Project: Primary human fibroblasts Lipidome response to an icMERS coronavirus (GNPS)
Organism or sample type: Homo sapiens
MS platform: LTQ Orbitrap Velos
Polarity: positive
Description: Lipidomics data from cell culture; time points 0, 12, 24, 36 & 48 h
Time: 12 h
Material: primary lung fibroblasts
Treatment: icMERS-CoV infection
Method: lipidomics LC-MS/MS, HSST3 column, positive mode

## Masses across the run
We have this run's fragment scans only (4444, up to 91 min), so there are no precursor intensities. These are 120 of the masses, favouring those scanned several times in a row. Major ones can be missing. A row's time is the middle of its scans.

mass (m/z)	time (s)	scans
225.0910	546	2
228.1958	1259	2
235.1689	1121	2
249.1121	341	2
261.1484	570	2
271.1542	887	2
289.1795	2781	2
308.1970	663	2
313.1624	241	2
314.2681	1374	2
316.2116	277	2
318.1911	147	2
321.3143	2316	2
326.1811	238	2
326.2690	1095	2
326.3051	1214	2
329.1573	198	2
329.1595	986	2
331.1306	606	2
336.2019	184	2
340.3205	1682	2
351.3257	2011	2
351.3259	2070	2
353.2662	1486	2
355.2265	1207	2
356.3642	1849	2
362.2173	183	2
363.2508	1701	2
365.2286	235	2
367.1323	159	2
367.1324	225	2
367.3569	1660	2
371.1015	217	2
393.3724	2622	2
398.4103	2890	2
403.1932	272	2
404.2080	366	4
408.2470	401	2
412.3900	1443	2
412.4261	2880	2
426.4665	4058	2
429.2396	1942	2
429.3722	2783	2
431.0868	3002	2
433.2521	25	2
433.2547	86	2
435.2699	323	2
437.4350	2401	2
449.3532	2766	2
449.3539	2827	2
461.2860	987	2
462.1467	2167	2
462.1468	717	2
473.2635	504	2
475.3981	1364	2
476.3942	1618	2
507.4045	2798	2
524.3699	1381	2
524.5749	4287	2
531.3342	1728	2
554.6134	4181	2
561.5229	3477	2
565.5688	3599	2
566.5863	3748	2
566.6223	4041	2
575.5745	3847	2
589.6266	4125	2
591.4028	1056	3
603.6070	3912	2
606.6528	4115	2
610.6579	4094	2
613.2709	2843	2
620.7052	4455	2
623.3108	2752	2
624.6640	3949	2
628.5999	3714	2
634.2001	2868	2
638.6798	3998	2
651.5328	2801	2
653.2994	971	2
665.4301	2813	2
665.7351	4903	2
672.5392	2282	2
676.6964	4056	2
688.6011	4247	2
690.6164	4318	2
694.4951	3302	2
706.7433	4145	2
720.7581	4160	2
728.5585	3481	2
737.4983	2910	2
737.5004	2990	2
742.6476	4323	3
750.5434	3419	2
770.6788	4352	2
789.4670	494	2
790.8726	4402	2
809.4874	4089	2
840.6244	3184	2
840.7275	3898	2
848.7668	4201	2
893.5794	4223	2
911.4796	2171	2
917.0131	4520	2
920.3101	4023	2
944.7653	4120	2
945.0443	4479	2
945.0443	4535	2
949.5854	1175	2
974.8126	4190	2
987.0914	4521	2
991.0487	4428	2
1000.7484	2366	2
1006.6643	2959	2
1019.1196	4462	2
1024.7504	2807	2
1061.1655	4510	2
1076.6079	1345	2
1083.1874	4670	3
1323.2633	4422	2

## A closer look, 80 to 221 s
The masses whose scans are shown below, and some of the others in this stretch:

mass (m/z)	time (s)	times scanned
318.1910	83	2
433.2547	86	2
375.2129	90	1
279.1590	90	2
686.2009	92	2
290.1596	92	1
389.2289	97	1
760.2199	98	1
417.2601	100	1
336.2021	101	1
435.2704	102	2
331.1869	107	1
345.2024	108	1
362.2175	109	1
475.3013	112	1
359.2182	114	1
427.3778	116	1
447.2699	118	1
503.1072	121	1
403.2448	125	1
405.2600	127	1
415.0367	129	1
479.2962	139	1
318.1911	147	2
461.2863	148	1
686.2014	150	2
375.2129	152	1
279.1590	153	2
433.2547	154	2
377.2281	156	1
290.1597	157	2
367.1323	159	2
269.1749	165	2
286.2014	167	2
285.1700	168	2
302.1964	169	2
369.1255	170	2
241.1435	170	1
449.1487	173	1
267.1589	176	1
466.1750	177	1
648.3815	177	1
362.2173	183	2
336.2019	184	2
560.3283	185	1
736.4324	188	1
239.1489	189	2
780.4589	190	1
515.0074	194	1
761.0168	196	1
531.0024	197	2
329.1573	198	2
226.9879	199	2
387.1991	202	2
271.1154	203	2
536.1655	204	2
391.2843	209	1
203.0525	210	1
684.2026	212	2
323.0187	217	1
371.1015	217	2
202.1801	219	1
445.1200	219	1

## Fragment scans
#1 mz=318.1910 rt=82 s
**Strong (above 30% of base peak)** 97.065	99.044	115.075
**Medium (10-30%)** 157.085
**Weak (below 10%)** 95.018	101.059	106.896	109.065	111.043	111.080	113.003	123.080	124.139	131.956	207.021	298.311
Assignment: Likely formula C15H24O6 ([M+NH4]+, ion C15H28NO6+). Confidence 0.86.
Annotated peaks: 157.085 C8H13O3+ loss of C7H15NO3; 123.080 C8H11O+ loss of C7H17NO5; 115.075 C6H11O2+; 111.080 C7H11O+; 111.043 C6H7O2+; 109.065 C7H9O+; 101.059 C5H9O2+; 99.044 C5H7O2+; 97.065 C6H9O+

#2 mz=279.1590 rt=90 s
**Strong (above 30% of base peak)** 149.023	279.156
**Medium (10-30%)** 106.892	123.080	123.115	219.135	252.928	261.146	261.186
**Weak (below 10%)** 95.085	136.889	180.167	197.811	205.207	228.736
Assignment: Likely formula C16H22O4 ([M+H]+, ion C16H23O4+).

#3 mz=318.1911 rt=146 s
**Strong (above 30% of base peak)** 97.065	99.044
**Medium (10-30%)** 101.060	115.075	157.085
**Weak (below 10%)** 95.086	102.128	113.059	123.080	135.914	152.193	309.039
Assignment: Likely formula C15H24O6 ([M+NH4]+, ion C15H28NO6+). Confidence 0.87.
Annotated peaks: 157.085 C8H13O3+ loss of C7H15NO3; 123.080 C8H11O+ loss of C7H17NO5; 115.075 C6H11O2+; 113.059 C6H9O2+; 101.060 C5H9O2+; 99.044 C5H7O2+; 97.065 C6H9O+; 95.086 C7H11+

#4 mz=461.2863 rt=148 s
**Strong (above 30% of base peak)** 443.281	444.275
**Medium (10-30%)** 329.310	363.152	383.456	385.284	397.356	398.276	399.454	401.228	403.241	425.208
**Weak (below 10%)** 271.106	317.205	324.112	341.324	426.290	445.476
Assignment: Tentative composition C25H42NaO6+. Some main peaks are unassigned, so the spectrum may be mixed.

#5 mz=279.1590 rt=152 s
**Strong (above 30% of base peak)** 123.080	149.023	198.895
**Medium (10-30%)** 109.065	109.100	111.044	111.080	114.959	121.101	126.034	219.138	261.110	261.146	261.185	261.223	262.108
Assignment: Likely formula C16H22O4 ([M+H]+, ion C16H23O4+). Confidence 0.73. Class: Benzene and substituted derivatives.
Annotated peaks: 219.138 C14H19O2+ loss of C2H4O2; 149.023 C8H5O3+ loss of C8H18O; 123.080 C8H11O+ loss of C8H12O3; 121.101 C9H13+ loss of C7H10O4; 111.080 C7H11O+ loss of C9H12O3; 111.044 C6H7O2+ loss of C10H16O2; 109.100 C8H13+ loss of C8H10O4; 109.065 C7H9O+ loss of C9H14O3

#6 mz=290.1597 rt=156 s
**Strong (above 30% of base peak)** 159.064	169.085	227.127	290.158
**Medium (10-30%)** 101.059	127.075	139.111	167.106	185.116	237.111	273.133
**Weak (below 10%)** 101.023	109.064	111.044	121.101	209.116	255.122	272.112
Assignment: The ion is C13H24NO6+. Confidence 0.93.
Annotated peaks: 290.158 precursor; 273.133 C13H21O6+ loss of NH3; 255.122 C13H19O5+ loss of H2O + NH3; 237.111 C13H17O4+ loss of 2 H2O + NH3; 227.127 C12H19O4+ loss of CH5NO2; 209.116 C12H17O3+; 185.116 C10H17O3+ loss of C3H7NO3; 169.085 C9H13O3+ loss of C4H11NO3; 167.106 C10H15O2+ loss of C3H9NO4; 159.064 C7H11O4+ loss of C6H13NO2; 139.111 C9H15O+ loss of C4H9NO5; 127.075 C7H11O2+ loss of C6H13NO4; 121.101 C9H13+ loss of C4H11NO6; 111.044 C6H7O2+ loss of C7H17NO4; 109.064 C7H9O+ loss of C6H15NO5; 101.059 C5H9O2+ loss of C8H15NO4; 101.023 C4H5O3+ loss of C9H19NO3

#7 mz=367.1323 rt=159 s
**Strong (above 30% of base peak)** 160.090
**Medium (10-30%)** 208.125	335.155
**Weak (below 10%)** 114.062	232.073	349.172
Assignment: [M+H]+ of C17H22N2O5S; best candidate, uncertain: COC(=O)C(NC(=O)Cc1ccccc1)C1NC(C(=O)O)C(C)(C)S1. A better scan would help confirm this. Confidence 0.67.
Annotated peaks: 208.125 C16H16+•
Structure candidates for C17H22N2O5S [M+H]+, most likely first: COC(=O)C(NC(=O)Cc1ccccc1)C1NC(C(=O)O)C(C)(C)S1 (0.67); none of these (0.33)

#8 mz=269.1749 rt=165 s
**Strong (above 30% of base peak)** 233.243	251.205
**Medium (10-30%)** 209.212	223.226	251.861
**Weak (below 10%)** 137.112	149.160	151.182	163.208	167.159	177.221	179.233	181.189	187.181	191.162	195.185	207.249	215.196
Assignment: The ion is C15H25O4+. A better scan would help confirm this. Some main peaks are unassigned, so the spectrum may be mixed.

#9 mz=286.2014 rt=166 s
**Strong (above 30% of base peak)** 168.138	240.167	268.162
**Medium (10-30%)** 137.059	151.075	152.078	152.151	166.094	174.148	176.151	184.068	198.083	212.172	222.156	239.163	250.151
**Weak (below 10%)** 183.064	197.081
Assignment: Tentative composition C15H28NO4+. A better scan would help confirm this. Some main peaks are unassigned, so the spectrum may be mixed.

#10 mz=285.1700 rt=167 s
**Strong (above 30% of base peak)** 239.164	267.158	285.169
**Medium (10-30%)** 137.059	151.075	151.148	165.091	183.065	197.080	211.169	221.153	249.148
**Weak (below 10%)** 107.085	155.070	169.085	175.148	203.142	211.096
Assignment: Likely formula C15H24O5 ([M+H]+, ion C15H25O5+). Confidence 0.95.
Annotated peaks: 285.169 precursor; 267.158 C15H23O4+ loss of H2O; 249.148 C15H21O3+ loss of 2 H2O; 239.164 C14H23O3+ loss of CH2O2; 221.153 C14H21O2+ loss of CH2O2 + H2O; 211.169 C13H23O2+ loss of C2H2O3; 211.096 C11H15O4+ loss of C4H10O; 203.142 C14H19O+; 197.080 C10H13O4+ loss of C5H12O; 183.065 C9H11O4+ loss of C6H14O; 175.148 C13H19+ loss of C2H6O5; 169.085 C9H13O3+ loss of C6H12O2; 165.091 C10H13O2+ loss of C5H12O3; 155.070 C8H11O3+ loss of C7H14O2; 151.148 C11H19+ loss of C4H6O5; 151.075 C9H11O2+ loss of C6H14O3; 137.059 C8H9O2+ loss of C7H16O3; 107.085 C8H11+ loss of C7H14O5
Structure candidates for C15H24O5 [M+H]+, most likely first: CCCCC(C)CCCC1=C(O)C(CC(=O)O)OC1=O (0.10); none of these (0.90)

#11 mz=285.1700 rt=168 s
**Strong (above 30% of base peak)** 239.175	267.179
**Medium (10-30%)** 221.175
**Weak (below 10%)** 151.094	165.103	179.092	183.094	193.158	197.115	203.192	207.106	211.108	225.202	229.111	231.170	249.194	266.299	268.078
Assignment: The ion is C15H25O5+. A better scan would help confirm this. Some main peaks are unassigned, so the spectrum may be mixed.

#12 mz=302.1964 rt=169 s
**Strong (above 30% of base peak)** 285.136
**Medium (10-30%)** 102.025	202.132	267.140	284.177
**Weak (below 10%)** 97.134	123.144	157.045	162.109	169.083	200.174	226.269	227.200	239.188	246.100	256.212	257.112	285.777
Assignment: The ion is C15H28NO5+. A better scan would help confirm this. Some main peaks are unassigned, so the spectrum may be mixed.

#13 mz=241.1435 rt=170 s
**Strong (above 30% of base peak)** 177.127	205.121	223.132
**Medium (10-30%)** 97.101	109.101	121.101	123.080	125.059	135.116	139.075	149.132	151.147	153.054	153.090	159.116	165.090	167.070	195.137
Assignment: Likely formula C13H20O4 ([M+H]+, ion C13H21O4+). Confidence 0.94.
Annotated peaks: 223.132 C13H19O3+ loss of H2O; 205.121 C13H17O2+ loss of 2 H2O; 195.137 C12H19O2+ loss of CH2O2; 177.127 C12H17O+ loss of CH2O2 + H2O; 167.070 C9H11O3+ loss of C4H10O; 165.090 C10H13O2+ loss of C3H8O2; 159.116 C12H15+; 153.090 C9H13O2+ loss of C4H8O2; 153.054 C8H9O3+ loss of C5H12O; 151.147 C11H19+ loss of C2H2O4; 149.132 C11H17+ loss of C2H4O4; 139.075 C8H11O2+ loss of C5H10O2; 135.116 C10H15+ loss of C3H6O4; 125.059 C7H9O2+ loss of C6H12O2; 123.080 C8H11O+ loss of C5H10O3; 121.101 C9H13+ loss of C4H8O4; 109.101 C8H13+ loss of C5H8O4; 97.101 C7H13+ loss of C6H8O4

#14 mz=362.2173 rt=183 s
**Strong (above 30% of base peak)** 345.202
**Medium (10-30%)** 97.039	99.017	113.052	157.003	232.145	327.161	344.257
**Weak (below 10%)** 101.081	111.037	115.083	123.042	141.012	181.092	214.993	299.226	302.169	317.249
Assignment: The ion is C17H32NO7+. A better scan would help confirm this. Some main peaks are unassigned, so the spectrum may be mixed.

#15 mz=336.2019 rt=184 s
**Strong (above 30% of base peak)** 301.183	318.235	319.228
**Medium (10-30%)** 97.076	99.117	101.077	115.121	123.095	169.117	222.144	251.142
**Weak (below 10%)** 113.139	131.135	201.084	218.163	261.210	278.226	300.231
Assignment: By mass alone: 99.117 C7H15+, 97.076 C5H9N2+. No confident formula. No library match.

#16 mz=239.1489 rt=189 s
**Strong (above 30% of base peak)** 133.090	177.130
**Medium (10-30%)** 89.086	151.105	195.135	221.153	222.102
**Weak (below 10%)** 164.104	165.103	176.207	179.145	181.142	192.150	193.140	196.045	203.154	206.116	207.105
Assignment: The ion is C10H23O6+. A better scan would help confirm this. Some main peaks are unassigned, so the spectrum may be mixed.

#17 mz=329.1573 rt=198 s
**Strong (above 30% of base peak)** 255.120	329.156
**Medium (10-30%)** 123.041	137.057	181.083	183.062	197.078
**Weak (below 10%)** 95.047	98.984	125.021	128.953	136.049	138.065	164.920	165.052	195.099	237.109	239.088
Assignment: Likely formula C14H26O7 ([M+Na]+, ion C14H26NaO7+). Confidence 0.72.
Annotated peaks: 329.156 precursor; 255.120 C11H20NaO5+ loss of C3H6O2; 239.088 C10H16NaO5+ loss of C4H10O2; 197.078 C8H14NaO4+ loss of C6H12O3; 195.099 C9H16NaO3+ loss of C5H10O4; 183.062 C7H12NaO4+ loss of C7H14O3; 181.083 C8H14NaO3+ loss of C6H12O4; 165.052 C7H10NaO3+ loss of C7H16O4; 137.057 C6H10NaO2+ loss of C8H16O5; 125.021 C4H6NaO3+; 123.041 C5H8NaO2+

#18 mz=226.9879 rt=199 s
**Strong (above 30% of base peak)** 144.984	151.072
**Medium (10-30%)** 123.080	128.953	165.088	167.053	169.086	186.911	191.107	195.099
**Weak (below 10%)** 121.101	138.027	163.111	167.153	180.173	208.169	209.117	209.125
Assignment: Reads as salt cluster ion (C4H7O5Na4+). A better scan would help confirm this. Confidence 0.95.

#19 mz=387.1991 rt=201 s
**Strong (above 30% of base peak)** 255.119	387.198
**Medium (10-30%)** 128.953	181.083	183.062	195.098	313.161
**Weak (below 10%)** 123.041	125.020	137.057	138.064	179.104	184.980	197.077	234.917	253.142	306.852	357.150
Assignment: Likely formula C17H32O8 ([M+Na]+, ion C17H32NaO8+). Confidence 0.83.
Annotated peaks: 387.198 precursor; 357.150 C15H26NaO8+ loss of C2H6; 313.161 C14H26NaO6+ loss of C3H6O2; 255.119 C11H20NaO5+ loss of C6H12O3; 197.077 C8H14NaO4+ loss of C9H18O4; 195.098 C9H16NaO3+ loss of C8H16O5; 183.062 C7H12NaO4+; 181.083 C8H14NaO3+; 137.057 C6H10NaO2+; 123.041 C5H8NaO2+

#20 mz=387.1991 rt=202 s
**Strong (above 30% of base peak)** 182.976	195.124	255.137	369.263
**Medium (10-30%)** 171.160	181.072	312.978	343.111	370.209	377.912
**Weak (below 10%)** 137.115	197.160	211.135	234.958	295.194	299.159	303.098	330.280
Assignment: Tentative composition C17H32NaO8+. A better scan would help confirm this.

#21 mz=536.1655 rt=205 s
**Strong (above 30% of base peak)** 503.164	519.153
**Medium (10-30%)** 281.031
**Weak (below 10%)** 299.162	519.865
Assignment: Likely siloxane background ion. A better scan would help confirm this. Confidence 0.93.

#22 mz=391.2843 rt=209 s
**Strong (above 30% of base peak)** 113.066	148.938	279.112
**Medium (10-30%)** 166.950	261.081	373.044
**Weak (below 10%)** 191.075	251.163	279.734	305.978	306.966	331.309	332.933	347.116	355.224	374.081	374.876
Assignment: Tentative composition C24H39O4+. A better scan would help confirm this. Some main peaks are unassigned, so the spectrum may be mixed.

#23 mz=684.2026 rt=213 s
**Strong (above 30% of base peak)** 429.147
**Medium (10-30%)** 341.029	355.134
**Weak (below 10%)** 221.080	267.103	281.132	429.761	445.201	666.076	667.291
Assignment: Likely siloxane background ion. A better scan would help confirm this. Confidence 0.93.

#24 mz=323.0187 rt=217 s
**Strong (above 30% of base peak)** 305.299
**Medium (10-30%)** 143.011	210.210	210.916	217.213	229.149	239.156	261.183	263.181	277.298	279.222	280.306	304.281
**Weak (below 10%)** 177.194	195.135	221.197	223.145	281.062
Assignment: Tentative composition C9H13N2O7P2+.

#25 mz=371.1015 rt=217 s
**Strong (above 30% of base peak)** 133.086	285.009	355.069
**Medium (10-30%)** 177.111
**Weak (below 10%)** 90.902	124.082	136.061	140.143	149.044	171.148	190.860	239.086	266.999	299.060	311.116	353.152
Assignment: Likely siloxane background ion. Confidence 0.95.

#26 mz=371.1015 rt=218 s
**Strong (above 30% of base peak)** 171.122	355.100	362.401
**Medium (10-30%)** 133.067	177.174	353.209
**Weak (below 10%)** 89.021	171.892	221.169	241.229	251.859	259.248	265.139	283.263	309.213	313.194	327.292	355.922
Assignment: Likely siloxane background ion. A better scan would help confirm this. Confidence 0.93.

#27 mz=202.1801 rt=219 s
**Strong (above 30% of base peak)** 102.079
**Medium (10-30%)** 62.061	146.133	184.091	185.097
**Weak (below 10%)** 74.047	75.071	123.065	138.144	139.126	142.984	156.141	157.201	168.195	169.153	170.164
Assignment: Tentative composition C11H24NO2+. Some main peaks are unassigned, so the spectrum may be mixed.

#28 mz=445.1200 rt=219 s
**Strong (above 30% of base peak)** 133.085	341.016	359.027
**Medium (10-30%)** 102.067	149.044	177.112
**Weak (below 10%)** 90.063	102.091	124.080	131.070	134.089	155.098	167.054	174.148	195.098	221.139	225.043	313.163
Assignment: Likely siloxane background ion. Confidence 0.95.

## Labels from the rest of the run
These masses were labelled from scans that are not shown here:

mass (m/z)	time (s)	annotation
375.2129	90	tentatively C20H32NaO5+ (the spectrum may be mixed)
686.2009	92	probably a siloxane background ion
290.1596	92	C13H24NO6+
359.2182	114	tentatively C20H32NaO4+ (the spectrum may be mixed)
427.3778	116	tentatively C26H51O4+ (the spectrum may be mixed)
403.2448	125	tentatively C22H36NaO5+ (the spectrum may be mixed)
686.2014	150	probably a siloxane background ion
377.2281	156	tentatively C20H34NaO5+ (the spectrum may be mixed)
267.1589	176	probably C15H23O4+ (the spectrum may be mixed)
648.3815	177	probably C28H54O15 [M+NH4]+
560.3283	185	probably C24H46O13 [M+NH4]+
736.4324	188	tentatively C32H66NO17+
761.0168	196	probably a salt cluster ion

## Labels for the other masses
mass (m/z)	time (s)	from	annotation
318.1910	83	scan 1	probably C15H24O6 [M+NH4]+
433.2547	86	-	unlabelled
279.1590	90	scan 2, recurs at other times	probably C16H22O4 [M+H]+ (perhaps background, or a peak's tail)
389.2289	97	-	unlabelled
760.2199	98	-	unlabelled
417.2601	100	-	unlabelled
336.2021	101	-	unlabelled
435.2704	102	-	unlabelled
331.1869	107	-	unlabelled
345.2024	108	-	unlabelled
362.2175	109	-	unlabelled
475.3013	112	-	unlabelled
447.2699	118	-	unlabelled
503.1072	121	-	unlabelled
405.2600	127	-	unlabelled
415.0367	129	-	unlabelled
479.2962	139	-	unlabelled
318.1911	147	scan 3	probably C15H24O6 [M+NH4]+
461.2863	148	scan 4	tentatively C25H42NaO6+ (the spectrum may be mixed)
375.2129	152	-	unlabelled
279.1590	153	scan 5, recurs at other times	probably C16H22O4 [M+H]+ (perhaps background, or a peak's tail)
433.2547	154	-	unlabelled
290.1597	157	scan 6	C13H24NO6+
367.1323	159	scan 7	tentatively COC(=O)C(NC(=O)Cc1ccccc1)C1NC(C(=O)O)C(C)(C)S1, C17H22N2O5S [M+H]+
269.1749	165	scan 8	probably C15H25O4+ (the spectrum may be mixed)
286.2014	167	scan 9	tentatively C15H28NO4+ (the spectrum may be mixed)
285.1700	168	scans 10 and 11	probably C15H24O5 [M+H]+
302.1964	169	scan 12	probably C15H28NO5+ (the spectrum may be mixed)
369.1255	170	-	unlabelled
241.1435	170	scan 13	probably C13H20O4 [M+H]+
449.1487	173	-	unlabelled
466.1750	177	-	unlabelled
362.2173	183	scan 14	probably C17H32NO7+ (the spectrum may be mixed)
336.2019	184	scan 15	unlabelled
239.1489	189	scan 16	probably C10H23O6+ (the spectrum may be mixed)
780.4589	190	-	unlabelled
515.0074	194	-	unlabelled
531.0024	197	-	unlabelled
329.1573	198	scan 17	probably C14H26O7 [M+Na]+
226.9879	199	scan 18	probably a salt cluster ion
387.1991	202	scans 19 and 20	probably C17H32O8 [M+Na]+
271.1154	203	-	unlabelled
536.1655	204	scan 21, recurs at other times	probably a siloxane background ion (perhaps background, or a peak's tail)
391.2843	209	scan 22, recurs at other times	tentatively C24H39O4+ (the spectrum may be mixed) (perhaps background, or a peak's tail)
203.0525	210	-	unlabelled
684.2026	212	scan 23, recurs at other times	probably a siloxane background ion (perhaps background, or a peak's tail)
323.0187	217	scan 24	tentatively C9H13N2O7P2+
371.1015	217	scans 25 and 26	probably a siloxane background ion
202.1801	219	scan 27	tentatively C11H24NO2+ (the spectrum may be mixed)
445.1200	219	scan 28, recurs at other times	probably a siloxane background ion (perhaps background, or a peak's tail)